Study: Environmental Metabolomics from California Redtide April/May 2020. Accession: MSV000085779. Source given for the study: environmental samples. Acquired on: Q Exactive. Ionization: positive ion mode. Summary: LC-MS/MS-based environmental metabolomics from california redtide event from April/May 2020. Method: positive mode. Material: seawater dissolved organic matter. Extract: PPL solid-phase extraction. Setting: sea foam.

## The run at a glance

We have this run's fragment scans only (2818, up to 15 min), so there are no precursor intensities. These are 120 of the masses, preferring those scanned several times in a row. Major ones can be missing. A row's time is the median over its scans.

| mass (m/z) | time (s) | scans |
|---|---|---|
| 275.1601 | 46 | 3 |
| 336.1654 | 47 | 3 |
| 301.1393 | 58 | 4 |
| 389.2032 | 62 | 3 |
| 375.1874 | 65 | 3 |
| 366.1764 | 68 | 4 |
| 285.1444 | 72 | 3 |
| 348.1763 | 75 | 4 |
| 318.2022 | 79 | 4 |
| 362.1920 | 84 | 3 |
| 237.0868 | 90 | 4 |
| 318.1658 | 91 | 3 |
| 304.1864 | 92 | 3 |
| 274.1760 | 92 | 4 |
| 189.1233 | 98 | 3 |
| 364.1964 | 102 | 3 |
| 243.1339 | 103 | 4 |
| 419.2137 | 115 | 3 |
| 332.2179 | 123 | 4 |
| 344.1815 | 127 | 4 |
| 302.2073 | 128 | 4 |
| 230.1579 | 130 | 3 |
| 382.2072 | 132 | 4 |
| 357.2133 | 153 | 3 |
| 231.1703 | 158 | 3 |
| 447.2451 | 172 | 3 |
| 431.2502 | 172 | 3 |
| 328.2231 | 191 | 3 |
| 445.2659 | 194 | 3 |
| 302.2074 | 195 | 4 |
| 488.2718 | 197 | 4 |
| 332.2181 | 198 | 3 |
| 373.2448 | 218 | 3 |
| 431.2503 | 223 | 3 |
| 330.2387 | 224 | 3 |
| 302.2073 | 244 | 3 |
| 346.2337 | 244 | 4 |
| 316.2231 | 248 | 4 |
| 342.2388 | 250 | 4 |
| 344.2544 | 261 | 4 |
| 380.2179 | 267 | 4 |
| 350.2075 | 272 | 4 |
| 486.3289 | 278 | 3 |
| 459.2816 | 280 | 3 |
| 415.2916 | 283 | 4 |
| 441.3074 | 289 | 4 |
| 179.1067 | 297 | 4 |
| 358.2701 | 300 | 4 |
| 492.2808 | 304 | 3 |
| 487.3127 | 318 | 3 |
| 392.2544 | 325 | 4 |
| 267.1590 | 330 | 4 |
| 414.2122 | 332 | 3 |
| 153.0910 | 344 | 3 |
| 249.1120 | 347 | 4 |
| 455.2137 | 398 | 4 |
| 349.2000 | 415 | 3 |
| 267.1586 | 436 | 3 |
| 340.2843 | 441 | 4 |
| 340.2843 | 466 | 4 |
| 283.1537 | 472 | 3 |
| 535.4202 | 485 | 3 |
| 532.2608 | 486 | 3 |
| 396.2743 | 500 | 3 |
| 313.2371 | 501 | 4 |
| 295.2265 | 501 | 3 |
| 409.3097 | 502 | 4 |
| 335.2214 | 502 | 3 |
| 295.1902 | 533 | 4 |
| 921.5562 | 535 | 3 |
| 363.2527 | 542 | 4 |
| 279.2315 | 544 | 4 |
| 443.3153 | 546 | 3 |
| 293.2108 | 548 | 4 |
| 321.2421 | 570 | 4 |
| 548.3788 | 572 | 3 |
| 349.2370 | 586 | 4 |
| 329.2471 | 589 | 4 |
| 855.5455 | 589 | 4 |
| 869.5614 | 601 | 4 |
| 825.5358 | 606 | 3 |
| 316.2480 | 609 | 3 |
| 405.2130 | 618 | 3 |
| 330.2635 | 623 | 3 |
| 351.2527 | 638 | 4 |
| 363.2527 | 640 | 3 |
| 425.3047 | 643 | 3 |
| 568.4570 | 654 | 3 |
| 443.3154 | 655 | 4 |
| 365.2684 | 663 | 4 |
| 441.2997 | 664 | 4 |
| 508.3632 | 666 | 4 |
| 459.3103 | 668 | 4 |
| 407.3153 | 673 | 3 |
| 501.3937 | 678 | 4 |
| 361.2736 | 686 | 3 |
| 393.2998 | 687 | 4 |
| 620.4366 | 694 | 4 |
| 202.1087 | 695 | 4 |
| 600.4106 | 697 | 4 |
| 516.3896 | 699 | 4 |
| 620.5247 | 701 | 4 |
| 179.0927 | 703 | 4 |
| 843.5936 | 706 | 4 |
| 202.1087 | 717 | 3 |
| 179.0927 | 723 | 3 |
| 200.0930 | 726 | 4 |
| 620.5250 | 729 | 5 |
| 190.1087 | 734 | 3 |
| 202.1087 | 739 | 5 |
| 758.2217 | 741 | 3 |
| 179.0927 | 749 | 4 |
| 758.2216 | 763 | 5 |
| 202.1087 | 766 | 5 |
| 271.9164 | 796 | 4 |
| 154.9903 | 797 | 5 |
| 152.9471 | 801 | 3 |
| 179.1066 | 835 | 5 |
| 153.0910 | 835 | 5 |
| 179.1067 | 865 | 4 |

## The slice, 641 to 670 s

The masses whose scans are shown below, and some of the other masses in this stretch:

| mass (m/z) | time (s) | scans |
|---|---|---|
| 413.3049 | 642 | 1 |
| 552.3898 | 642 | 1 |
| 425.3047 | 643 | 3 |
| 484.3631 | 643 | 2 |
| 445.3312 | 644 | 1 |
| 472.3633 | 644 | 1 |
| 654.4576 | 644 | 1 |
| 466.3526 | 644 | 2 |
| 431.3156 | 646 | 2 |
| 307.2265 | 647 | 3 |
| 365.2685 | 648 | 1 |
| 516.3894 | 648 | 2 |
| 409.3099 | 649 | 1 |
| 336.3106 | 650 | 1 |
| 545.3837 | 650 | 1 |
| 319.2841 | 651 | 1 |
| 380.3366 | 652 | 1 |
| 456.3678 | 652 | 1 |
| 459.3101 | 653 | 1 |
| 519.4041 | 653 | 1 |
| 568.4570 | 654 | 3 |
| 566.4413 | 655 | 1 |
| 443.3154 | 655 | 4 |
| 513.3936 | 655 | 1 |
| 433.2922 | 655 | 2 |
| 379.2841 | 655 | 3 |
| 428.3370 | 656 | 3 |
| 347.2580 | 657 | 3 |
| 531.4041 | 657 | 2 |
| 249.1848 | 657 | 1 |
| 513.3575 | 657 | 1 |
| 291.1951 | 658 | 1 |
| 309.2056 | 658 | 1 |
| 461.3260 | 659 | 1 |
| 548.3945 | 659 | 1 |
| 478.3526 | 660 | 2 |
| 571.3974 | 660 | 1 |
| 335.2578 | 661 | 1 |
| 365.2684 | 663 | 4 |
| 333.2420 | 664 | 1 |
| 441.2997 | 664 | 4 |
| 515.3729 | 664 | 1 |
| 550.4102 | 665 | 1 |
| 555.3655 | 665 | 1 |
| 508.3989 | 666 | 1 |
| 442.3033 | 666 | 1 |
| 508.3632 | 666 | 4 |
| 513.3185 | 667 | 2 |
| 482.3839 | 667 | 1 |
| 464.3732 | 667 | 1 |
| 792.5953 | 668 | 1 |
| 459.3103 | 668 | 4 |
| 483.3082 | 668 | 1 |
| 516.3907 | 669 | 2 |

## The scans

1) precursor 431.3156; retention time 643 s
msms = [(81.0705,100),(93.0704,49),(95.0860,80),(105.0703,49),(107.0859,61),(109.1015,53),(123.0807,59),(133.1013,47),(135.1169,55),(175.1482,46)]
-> The ion is C27H43O4+. (p = 1.00).
Annotated peaks:
- 175.1482 = C13H19+
- 135.1169 = C10H15+
- 109.1015 = C8H13+
- 107.0859 = C8H11+
- 105.0703 = C8H9+
- 95.0860 = C7H11+
- 93.0704 = C7H9+
- 81.0705 = C6H9+

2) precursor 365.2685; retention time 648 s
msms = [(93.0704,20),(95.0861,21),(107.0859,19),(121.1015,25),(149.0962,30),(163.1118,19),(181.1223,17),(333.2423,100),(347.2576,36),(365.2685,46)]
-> Likely formula C22H36O4 ([M+H]+, ion C22H37O4+). (p = 0.93).
Annotated peaks:
- 365.2685 = C22H37O4+ (precursor)
- 347.2576 = C22H35O3+
- 333.2423 = C21H33O3+
- 181.1223 = C11H17O2+
- 163.1118 = C11H15O+
- 149.0962 = C10H13O+
- 107.0859 = C8H11+
- 95.0861 = C7H11+
- 93.0704 = C7H9+

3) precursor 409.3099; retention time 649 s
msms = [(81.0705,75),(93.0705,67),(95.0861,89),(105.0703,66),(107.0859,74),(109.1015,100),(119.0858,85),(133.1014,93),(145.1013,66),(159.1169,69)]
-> The ion is C28H41O2+. (p = 0.98).
Annotated peaks:
- 159.1169 = C12H15+
- 119.0858 = C9H11+
- 109.1015 = C8H13+
- 107.0859 = C8H11+
- 105.0703 = C8H9+
- 95.0861 = C7H11+
- 93.0705 = C7H9+
- 81.0705 = C6H9+

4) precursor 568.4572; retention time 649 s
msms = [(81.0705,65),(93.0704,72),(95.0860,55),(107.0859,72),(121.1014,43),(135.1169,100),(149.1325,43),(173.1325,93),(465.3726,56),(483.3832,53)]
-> Likely formula C33H58O6 ([M+NH4]+, ion C33H62NO6+). (p = 0.81).
Annotated peaks:
- 483.3832 = C32H51O3+
- 465.3726 = C32H49O2+
- 173.1325 = C13H17+
- 149.1325 = C11H17+
- 135.1169 = C10H15+
- 107.0859 = C8H11+
- 95.0860 = C7H11+
- 93.0704 = C7H9+
- 81.0705 = C6H9+

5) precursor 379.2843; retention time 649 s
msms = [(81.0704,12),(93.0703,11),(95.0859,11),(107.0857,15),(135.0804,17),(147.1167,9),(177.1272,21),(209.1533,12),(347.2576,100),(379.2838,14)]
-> The ion is C23H39O4+. (p = 0.99).
Annotated peaks:
- 379.2838 = C23H39O4+ (precursor)
- 347.2576 = C22H35O3+
- 209.1533 = C13H21O2+
- 177.1272 = C12H17O+
- 147.1167 = C11H15+
- 135.0804 = C9H11O+
- 107.0857 = C8H11+
- 95.0859 = C7H11+
- 93.0703 = C7H9+
- 81.0704 = C6H9+

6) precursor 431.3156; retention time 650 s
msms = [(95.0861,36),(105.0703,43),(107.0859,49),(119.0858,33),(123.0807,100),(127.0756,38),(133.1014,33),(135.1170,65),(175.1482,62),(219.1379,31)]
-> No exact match. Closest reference: ChenoDeoxyCholic acid, CC(CCC(=O)O)C1CCC2C3C(O)CC4CC(O)CCC4(C)C3CCC12C ([M+H-H2O]+ 375.2894), shifted by +56.0262 (+C3H4O). Ion formula C27H43O4+. Treat the relationship as a lead only.
Annotated peaks:
- 219.1379 = C14H19O2+
- 175.1482 = C13H19+
- 135.1170 = C10H15+
- 119.0858 = C9H11+
- 107.0859 = C8H11+
- 105.0703 = C8H9+
- 95.0861 = C7H11+

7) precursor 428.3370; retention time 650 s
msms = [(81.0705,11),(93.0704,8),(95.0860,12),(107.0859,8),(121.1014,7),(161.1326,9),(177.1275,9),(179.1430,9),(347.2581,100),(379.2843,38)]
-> The ion is C24H46NO5+. (p = 0.99).
Annotated peaks:
- 379.2843 = C23H39O4+
- 347.2581 = C22H35O3+
- 179.1430 = C12H19O+
- 177.1275 = C12H17O+
- 161.1326 = C12H17+
- 107.0859 = C8H11+
- 95.0860 = C7H11+
- 93.0704 = C7H9+
- 81.0705 = C6H9+

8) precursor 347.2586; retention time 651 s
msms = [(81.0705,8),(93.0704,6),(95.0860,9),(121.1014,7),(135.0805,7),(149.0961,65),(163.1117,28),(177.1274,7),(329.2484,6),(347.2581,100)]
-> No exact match. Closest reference: FA 18:3;O2 ([M+H-H2O]+ 293.2111), shifted by +54.0470 (+C4H6). That gives C22H35O3+. The link is tentative.
Annotated peaks:
- 347.2581 = C22H35O3+ (precursor)
- 329.2484 = C22H33O2+
- 177.1274 = C12H17O+
- 163.1117 = C11H15O+
- 149.0961 = C10H13O+
- 135.0805 = C9H11O+
- 95.0860 = C7H11+
- 93.0704 = C7H9+
- 81.0705 = C6H9+

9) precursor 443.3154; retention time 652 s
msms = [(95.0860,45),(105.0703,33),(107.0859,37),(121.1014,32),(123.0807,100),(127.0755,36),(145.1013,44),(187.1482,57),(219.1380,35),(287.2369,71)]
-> The ion is C28H43O4+. (p = 1.00).
Annotated peaks:
- 287.2369 = C20H31O+
- 219.1380 = C14H19O2+
- 187.1482 = C14H19+
- 127.0755 = C7H11O2+
- 107.0859 = C8H11+
- 105.0703 = C8H9+
- 95.0860 = C7H11+

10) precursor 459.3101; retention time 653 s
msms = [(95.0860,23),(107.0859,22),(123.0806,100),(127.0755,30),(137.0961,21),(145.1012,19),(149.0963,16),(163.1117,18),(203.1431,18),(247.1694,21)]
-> The ion is C28H43O5+. (p = 1.00).
Annotated peaks:
- 247.1694 = C16H23O2+
- 203.1431 = C14H19O+
- 163.1117 = C11H15O+
- 149.0963 = C10H13O+
- 137.0961 = C9H13O+
- 127.0755 = C7H11O2+
- 107.0859 = C8H11+
- 95.0860 = C7H11+

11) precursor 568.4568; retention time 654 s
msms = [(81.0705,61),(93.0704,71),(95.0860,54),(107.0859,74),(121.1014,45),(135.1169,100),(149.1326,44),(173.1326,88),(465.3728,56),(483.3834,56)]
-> Likely formula C33H58O6 ([M+NH4]+, ion C33H62NO6+). (p = 0.81).
Annotated peaks:
- 483.3834 = C32H51O3+
- 465.3728 = C32H49O2+
- 173.1326 = C13H17+
- 149.1326 = C11H17+
- 135.1169 = C10H15+
- 107.0859 = C8H11+
- 95.0860 = C7H11+
- 93.0704 = C7H9+
- 81.0705 = C6H9+

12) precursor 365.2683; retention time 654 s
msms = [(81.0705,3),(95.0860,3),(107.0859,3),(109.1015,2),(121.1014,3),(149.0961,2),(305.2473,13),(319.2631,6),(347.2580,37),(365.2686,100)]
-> The ion is C22H37O4+. (p = 0.99).
Annotated peaks:
- 365.2686 = C22H37O4+ (precursor)
- 347.2580 = C22H35O3+
- 319.2631 = C21H35O2+
- 305.2473 = C20H33O2+
- 149.0961 = C10H13O+
- 109.1015 = C8H13+
- 107.0859 = C8H11+
- 95.0860 = C7H11+
- 81.0705 = C6H9+

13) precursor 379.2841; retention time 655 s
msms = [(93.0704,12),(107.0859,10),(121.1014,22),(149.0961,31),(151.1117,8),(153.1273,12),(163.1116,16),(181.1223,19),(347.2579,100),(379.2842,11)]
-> The ion is C23H39O4+. (p = 0.99).
Annotated peaks:
- 379.2842 = C23H39O4+ (precursor)
- 347.2579 = C22H35O3+
- 181.1223 = C11H17O2+
- 163.1116 = C11H15O+
- 153.1273 = C10H17O+
- 151.1117 = C10H15O+
- 149.0961 = C10H13O+
- 107.0859 = C8H11+
- 93.0704 = C7H9+

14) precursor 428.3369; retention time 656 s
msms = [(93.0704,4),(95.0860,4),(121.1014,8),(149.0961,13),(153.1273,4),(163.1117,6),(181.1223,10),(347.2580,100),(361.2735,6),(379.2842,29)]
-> The ion is C24H46NO5+. (p = 0.99).
Annotated peaks:
- 379.2842 = C23H39O4+
- 361.2735 = C23H37O3+
- 347.2580 = C22H35O3+
- 181.1223 = C11H17O2+
- 163.1117 = C11H15O+
- 153.1273 = C10H17O+
- 149.0961 = C10H13O+
- 93.0704 = C7H9+

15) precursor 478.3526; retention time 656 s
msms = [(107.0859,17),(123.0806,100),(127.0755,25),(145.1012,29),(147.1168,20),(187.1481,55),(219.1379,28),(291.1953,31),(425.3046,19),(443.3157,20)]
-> Likely formula C28H44O5 ([M+NH4]+, ion C28H48NO5+). (p = 0.94).
Annotated peaks:
- 443.3157 = C28H43O4+
- 425.3046 = C28H41O3+
- 291.1953 = C18H27O3+
- 219.1379 = C14H19O2+
- 187.1481 = C14H19+
- 147.1168 = C11H15+
- 127.0755 = C7H11O2+
- 107.0859 = C8H11+

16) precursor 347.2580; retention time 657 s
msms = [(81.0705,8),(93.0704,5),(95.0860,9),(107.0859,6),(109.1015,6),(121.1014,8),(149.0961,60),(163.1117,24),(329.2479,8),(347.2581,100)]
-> The ion is C22H35O3+. (p = 1.00).
Annotated peaks:
- 347.2581 = C22H35O3+ (precursor)
- 329.2479 = C22H33O2+
- 163.1117 = C11H15O+
- 149.0961 = C10H13O+
- 109.1015 = C8H13+
- 107.0859 = C8H11+
- 95.0860 = C7H11+
- 93.0704 = C7H9+
- 81.0705 = C6H9+

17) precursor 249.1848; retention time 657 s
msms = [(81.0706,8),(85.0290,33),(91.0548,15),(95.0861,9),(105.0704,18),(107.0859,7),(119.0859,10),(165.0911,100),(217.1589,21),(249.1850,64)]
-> The ion is C16H25O2+. (p = 1.00).
Annotated peaks:
- 249.1850 = C16H25O2+ (precursor)
- 217.1589 = C15H21O+
- 165.0911 = C10H13O2+
- 119.0859 = C9H11+
- 107.0859 = C8H11+
- 105.0704 = C8H9+
- 95.0861 = C7H11+
- 91.0548 = C7H7+
- 85.0290 = C4H5O2+
- 81.0706 = C6H9+

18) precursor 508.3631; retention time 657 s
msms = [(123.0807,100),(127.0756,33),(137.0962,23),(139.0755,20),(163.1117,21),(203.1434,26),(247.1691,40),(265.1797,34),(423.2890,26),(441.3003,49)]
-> The ion is C29H50NO6+. (p = 0.94).
Annotated peaks:
- 441.3003 = C28H41O4+
- 423.2890 = C28H39O3+
- 265.1797 = C16H25O3+
- 247.1691 = C16H23O2+
- 203.1434 = C14H19O+
- 163.1117 = C11H15O+
- 139.0755 = C8H11O2+
- 137.0962 = C9H13O+
- 127.0756 = C7H11O2+

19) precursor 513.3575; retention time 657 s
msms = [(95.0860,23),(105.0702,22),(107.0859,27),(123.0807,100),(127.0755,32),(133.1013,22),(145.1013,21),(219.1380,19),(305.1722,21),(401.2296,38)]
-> The ion is C32H49O5+. (p = 1.00).
Annotated peaks:
- 219.1380 = C14H19O2+
- 127.0755 = C7H11O2+
- 107.0859 = C8H11+
- 105.0702 = C8H9+
- 95.0860 = C7H11+

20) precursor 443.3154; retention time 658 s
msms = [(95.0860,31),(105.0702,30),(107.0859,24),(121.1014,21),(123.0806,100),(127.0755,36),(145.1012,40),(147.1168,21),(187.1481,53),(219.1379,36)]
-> Comes out with scan 15, and the two masses fit one molecule, C28H44O5, as [M+NH4]+ there and [M+H-H2O]+ here. So this ion is probably C28H43O4+.
Annotated peaks:
- 219.1379 = C14H19O2+
- 187.1481 = C14H19+
- 147.1168 = C11H15+
- 127.0755 = C7H11O2+
- 107.0859 = C8H11+
- 105.0702 = C8H9+
- 95.0860 = C7H11+

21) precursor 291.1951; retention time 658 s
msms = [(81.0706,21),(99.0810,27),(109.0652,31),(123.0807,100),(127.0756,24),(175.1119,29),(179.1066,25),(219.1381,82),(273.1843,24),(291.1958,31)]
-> The ion is C18H27O3+. (p = 1.00).
Annotated peaks:
- 291.1958 = C18H27O3+ (precursor)
- 273.1843 = C18H25O2+
- 219.1381 = C14H19O2+
- 179.1066 = C11H15O2+
- 175.1119 = C12H15O+
- 127.0756 = C7H11O2+
- 109.0652 = C7H9O+
- 99.0810 = C6H11O+
- 81.0706 = C6H9+

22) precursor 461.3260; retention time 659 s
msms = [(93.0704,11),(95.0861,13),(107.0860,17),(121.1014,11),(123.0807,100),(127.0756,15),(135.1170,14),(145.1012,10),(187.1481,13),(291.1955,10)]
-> Appears at about the same time as scan 15, and the two masses fit one molecule, C28H44O5, as [M+NH4]+ there and [M+H]+ here. That would make the ion C28H45O5+.
Annotated peaks:
- 291.1955 = C18H27O3+
- 187.1481 = C14H19+
- 135.1170 = C10H15+
- 127.0756 = C7H11O2+
- 107.0860 = C8H11+
- 95.0861 = C7H11+
- 93.0704 = C7H9+

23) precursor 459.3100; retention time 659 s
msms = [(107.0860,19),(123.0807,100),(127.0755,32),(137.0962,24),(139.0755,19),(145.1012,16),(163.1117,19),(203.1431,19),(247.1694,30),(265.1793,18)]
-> The ion is C28H43O5+. (p = 1.00).
Annotated peaks:
- 265.1793 = C16H25O3+
- 247.1694 = C16H23O2+
- 203.1431 = C14H19O+
- 163.1117 = C11H15O+
- 139.0755 = C8H11O2+
- 137.0962 = C9H13O+
- 127.0755 = C7H11O2+
- 107.0860 = C8H11+

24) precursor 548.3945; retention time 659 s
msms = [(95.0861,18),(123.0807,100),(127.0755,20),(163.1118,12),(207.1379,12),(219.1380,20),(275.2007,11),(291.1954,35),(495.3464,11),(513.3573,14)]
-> Likely formula C32H50O6 ([M+NH4]+, ion C32H54NO6+). (p = 0.98).
Annotated peaks:
- 513.3573 = C32H49O5+
- 495.3464 = C32H47O4+
- 291.1954 = C18H27O3+
- 275.2007 = C18H27O2+
- 219.1380 = C14H19O2+
- 207.1379 = C13H19O2+
- 163.1118 = C11H15O+
- 127.0755 = C7H11O2+
- 95.0861 = C7H11+

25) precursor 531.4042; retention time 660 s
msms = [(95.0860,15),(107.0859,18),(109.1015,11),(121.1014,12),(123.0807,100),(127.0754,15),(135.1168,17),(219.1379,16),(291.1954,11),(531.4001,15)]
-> The ion is C33H55O5+. (p = 0.99).
Annotated peaks:
- 531.4001 = C33H55O5+ (precursor)
- 291.1954 = C18H27O3+
- 219.1379 = C14H19O2+
- 135.1168 = C10H15+
- 127.0754 = C7H11O2+
- 109.1015 = C8H13+
- 107.0859 = C8H11+
- 95.0860 = C7H11+

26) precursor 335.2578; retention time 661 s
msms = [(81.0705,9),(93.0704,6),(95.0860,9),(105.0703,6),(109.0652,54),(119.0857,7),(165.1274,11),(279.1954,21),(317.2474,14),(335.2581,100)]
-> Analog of FA 18:3 methyl ester; mass difference +42.0106, +C2H2O. Formula C21H34O3, [M+H]+. The link is tentative.
Annotated peaks:
- 335.2581 = C21H35O3+ (precursor)
- 165.1274 = C11H17O+
- 119.0857 = C9H11+
- 109.0652 = C7H9O+
- 105.0703 = C8H9+
- 95.0860 = C7H11+
- 93.0704 = C7H9+
- 81.0705 = C6H9+

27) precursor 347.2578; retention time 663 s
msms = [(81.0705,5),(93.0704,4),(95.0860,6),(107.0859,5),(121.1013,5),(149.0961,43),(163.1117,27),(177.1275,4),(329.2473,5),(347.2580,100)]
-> The ion is C22H35O3+. (p = 1.00).
Annotated peaks:
- 347.2580 = C22H35O3+ (precursor)
- 329.2473 = C22H33O2+
- 177.1275 = C12H17O+
- 163.1117 = C11H15O+
- 149.0961 = C10H13O+
- 107.0859 = C8H11+
- 95.0860 = C7H11+
- 93.0704 = C7H9+
- 81.0705 = C6H9+

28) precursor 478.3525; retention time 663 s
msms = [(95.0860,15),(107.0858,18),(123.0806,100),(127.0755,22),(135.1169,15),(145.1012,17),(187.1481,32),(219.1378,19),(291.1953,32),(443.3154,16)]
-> The ion is C28H48NO5+. (p = 0.98).
Annotated peaks:
- 443.3154 = C28H43O4+
- 291.1953 = C18H27O3+
- 219.1378 = C14H19O2+
- 187.1481 = C14H19+
- 135.1169 = C10H15+
- 127.0755 = C7H11O2+
- 107.0858 = C8H11+
- 95.0860 = C7H11+

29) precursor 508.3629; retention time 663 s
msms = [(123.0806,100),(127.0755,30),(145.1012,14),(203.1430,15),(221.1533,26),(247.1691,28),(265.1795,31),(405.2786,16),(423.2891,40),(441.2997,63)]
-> The ion is C29H50NO6+. (p = 0.94).
Annotated peaks:
- 441.2997 = C28H41O4+
- 423.2891 = C28H39O3+
- 405.2786 = C28H37O2+
- 265.1795 = C16H25O3+
- 247.1691 = C16H23O2+
- 221.1533 = C14H21O2+
- 203.1430 = C14H19O+
- 127.0755 = C7H11O2+

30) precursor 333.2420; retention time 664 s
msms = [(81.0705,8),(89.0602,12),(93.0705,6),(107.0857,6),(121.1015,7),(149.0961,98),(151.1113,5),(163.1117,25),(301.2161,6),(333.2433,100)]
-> The ion is C21H33O3+. (p = 1.00).
Annotated peaks:
- 333.2433 = C21H33O3+ (precursor)
- 301.2161 = C20H29O2+
- 163.1117 = C11H15O+
- 151.1113 = C10H15O+
- 149.0961 = C10H13O+
- 107.0857 = C8H11+
- 93.0705 = C7H9+
- 81.0705 = C6H9+

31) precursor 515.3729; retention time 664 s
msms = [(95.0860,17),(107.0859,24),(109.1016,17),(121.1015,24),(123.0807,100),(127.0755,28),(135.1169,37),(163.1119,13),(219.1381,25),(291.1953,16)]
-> The ion is C32H51O5+. (p = 1.00).
Annotated peaks:
- 291.1953 = C18H27O3+
- 219.1381 = C14H19O2+
- 163.1119 = C11H15O+
- 135.1169 = C10H15+
- 127.0755 = C7H11O2+
- 109.1016 = C8H13+
- 107.0859 = C8H11+
- 95.0860 = C7H11+

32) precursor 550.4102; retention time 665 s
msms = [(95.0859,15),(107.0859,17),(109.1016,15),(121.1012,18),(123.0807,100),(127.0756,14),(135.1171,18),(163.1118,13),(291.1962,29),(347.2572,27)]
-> Tentatively alisol A 24-acetate, CC(=O)OC(C(O)CC(C)C1=C2CC(O)C3C4(C)CCC(=O)C(C)(C)C4CCC3(C)C2(C)CC1)C(C)(C)O or a related isomer (C32H52O6, [M+NH4]+). (p = 0.50).
Annotated peaks:
- 291.1962 = C18H27O3+
- 163.1118 = C11H15O+
- 135.1171 = C10H15+
- 127.0756 = C7H11O2+
- 109.1016 = C8H13+
- 107.0859 = C8H11+
- 95.0859 = C7H11+

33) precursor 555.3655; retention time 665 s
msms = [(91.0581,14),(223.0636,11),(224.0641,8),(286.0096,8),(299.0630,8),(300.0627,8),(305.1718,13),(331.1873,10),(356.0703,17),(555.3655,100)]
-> Elutes with scan 32, and the two masses fit one molecule, C32H52O6, as [M+NH4]+ there and [M+Na]+ here. The ion is then C32H52NaO6+.

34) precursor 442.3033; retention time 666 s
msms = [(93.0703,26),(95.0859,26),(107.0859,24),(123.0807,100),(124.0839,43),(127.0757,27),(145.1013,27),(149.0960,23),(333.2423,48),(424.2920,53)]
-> The ion is C28H41O4+. What was isolated is the M+1 isotope of that ion. (p = 0.97)

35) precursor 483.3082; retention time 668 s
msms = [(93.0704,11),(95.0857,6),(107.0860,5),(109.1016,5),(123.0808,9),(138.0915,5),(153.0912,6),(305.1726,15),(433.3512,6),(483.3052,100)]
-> Low-mass fragments fit 153.0912 C9H13O2+, 138.0915 C8H12NO+, 109.1016 C8H13+, 107.0860 C8H11+, 95.0857 C7H11+, 93.0704 C7H9+.

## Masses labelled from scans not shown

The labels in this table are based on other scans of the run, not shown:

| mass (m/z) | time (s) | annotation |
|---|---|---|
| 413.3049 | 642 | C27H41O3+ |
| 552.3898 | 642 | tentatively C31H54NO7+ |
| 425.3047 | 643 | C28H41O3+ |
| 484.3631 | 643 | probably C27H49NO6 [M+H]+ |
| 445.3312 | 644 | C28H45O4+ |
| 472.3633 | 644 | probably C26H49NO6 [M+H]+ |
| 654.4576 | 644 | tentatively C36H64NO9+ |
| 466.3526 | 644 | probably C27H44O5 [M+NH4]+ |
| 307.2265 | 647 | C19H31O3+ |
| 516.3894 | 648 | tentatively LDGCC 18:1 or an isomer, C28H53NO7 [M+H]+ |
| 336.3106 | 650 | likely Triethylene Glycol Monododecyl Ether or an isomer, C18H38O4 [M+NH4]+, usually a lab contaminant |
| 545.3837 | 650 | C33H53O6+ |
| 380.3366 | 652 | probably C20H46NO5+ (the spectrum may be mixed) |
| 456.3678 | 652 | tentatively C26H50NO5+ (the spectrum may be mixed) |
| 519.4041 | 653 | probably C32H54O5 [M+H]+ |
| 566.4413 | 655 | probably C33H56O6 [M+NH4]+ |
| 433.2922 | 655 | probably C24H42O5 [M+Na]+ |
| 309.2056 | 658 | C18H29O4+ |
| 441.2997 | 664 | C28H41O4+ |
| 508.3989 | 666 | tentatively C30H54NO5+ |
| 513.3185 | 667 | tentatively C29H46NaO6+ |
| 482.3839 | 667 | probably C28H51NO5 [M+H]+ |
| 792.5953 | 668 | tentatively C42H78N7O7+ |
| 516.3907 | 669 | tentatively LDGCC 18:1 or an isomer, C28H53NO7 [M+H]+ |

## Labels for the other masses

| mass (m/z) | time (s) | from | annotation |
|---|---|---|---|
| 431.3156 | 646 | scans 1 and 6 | C27H43O4+ |
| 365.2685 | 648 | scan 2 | probably C22H36O4 [M+H]+ |
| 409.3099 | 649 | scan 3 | C28H41O2+ |
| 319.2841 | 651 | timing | probably [M+H]+ of the molecule that gives 336.3106 (likely Triethylene Glycol Monododecyl Ether or an isomer), usually a lab contaminant |
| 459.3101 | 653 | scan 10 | C28H43O5+ |
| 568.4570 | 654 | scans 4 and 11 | probably C33H58O6 [M+NH4]+ |
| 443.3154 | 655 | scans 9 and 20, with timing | probably [M+H-H2O]+ of the molecule that gives 478.3526 (C28H44O5) |
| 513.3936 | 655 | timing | probably [M+H-2H2O]+ of the molecule that gives 566.4413 (C33H56O6) |
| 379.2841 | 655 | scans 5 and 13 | C23H39O4+ |
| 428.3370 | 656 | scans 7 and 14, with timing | probably [M+NH4]+ of the molecule that gives 433.2922 (C24H42O5) |
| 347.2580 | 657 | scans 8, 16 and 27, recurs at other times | C22H35O3+ (perhaps background, or a peak's tail) |
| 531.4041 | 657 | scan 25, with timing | probably [M+H-H2O]+ of the molecule that gives 566.4413 (C33H56O6) |
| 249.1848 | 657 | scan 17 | C16H25O2+ |
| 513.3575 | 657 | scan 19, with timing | probably [M+H-H2O]+ of the molecule that gives 548.3945 (C32H50O6) |
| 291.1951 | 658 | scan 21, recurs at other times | C18H27O3+ (perhaps background, or a peak's tail) |
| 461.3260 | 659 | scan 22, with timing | probably [M+H]+ of the molecule that gives 478.3526 (C28H44O5) |
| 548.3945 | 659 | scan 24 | probably C32H50O6 [M+NH4]+ |
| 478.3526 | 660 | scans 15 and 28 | probably C28H44O5 [M+NH4]+ |
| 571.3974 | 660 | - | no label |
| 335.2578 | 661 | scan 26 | probably C21H34O3 [M+H]+ |
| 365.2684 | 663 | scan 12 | C22H37O4+ |
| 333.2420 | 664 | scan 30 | C21H33O3+ |
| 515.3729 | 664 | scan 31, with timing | probably [M+H-H2O]+ of the molecule that gives 550.4102 (tentatively alisol A 24-acetate or an isomer) |
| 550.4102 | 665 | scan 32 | tentatively alisol A 24-acetate or an isomer, C32H52O6 [M+NH4]+ |
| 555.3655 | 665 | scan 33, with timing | probably [M+Na]+ of the molecule that gives 550.4102 (tentatively alisol A 24-acetate or an isomer) |
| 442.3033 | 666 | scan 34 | perhaps an isotope peak of C28H41O4+ |
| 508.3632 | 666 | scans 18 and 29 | C29H50NO6+ |
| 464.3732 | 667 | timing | probably [M+H-H2O]+ of the molecule that gives 482.3839 (C28H51NO5) |
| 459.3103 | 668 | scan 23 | C28H43O5+ |
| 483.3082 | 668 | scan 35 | no label |

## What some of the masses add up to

- At 650 s, 2 masses probably come from one molecule, likely Triethylene Glycol Monododecyl Ether or an isomer (C18H38O4), usually a lab contaminant: 336.3106 [M+NH4]+ and 319.2841 [M+H]+.
- At 655 s, 3 masses probably come from one molecule, C33H56O6: 566.4413 [M+NH4]+, 531.4041 [M+H-H2O]+ and 513.3936 [M+H-2H2O]+.
- At 655 s, 2 masses probably come from one molecule, C24H42O5: 433.2922 [M+Na]+ and 428.3370 [M+NH4]+.
- At 659 s, 2 masses probably come from one molecule, C32H50O6: 548.3945 [M+NH4]+ and 513.3575 [M+H-H2O]+.
- At 660 s, 3 masses probably come from one molecule, C28H44O5: 478.3526 [M+NH4]+, 461.3260 [M+H]+ and 443.3154 [M+H-H2O]+.
- At 665 s, 3 masses probably come from one molecule, tentatively alisol A 24-acetate or an isomer (C32H52O6): 550.4102 [M+NH4]+, 555.3655 [M+Na]+ and 515.3729 [M+H-H2O]+.
- At 667 s, 2 masses probably come from one molecule, C28H51NO5: 482.3839 [M+H]+ and 464.3732 [M+H-H2O]+.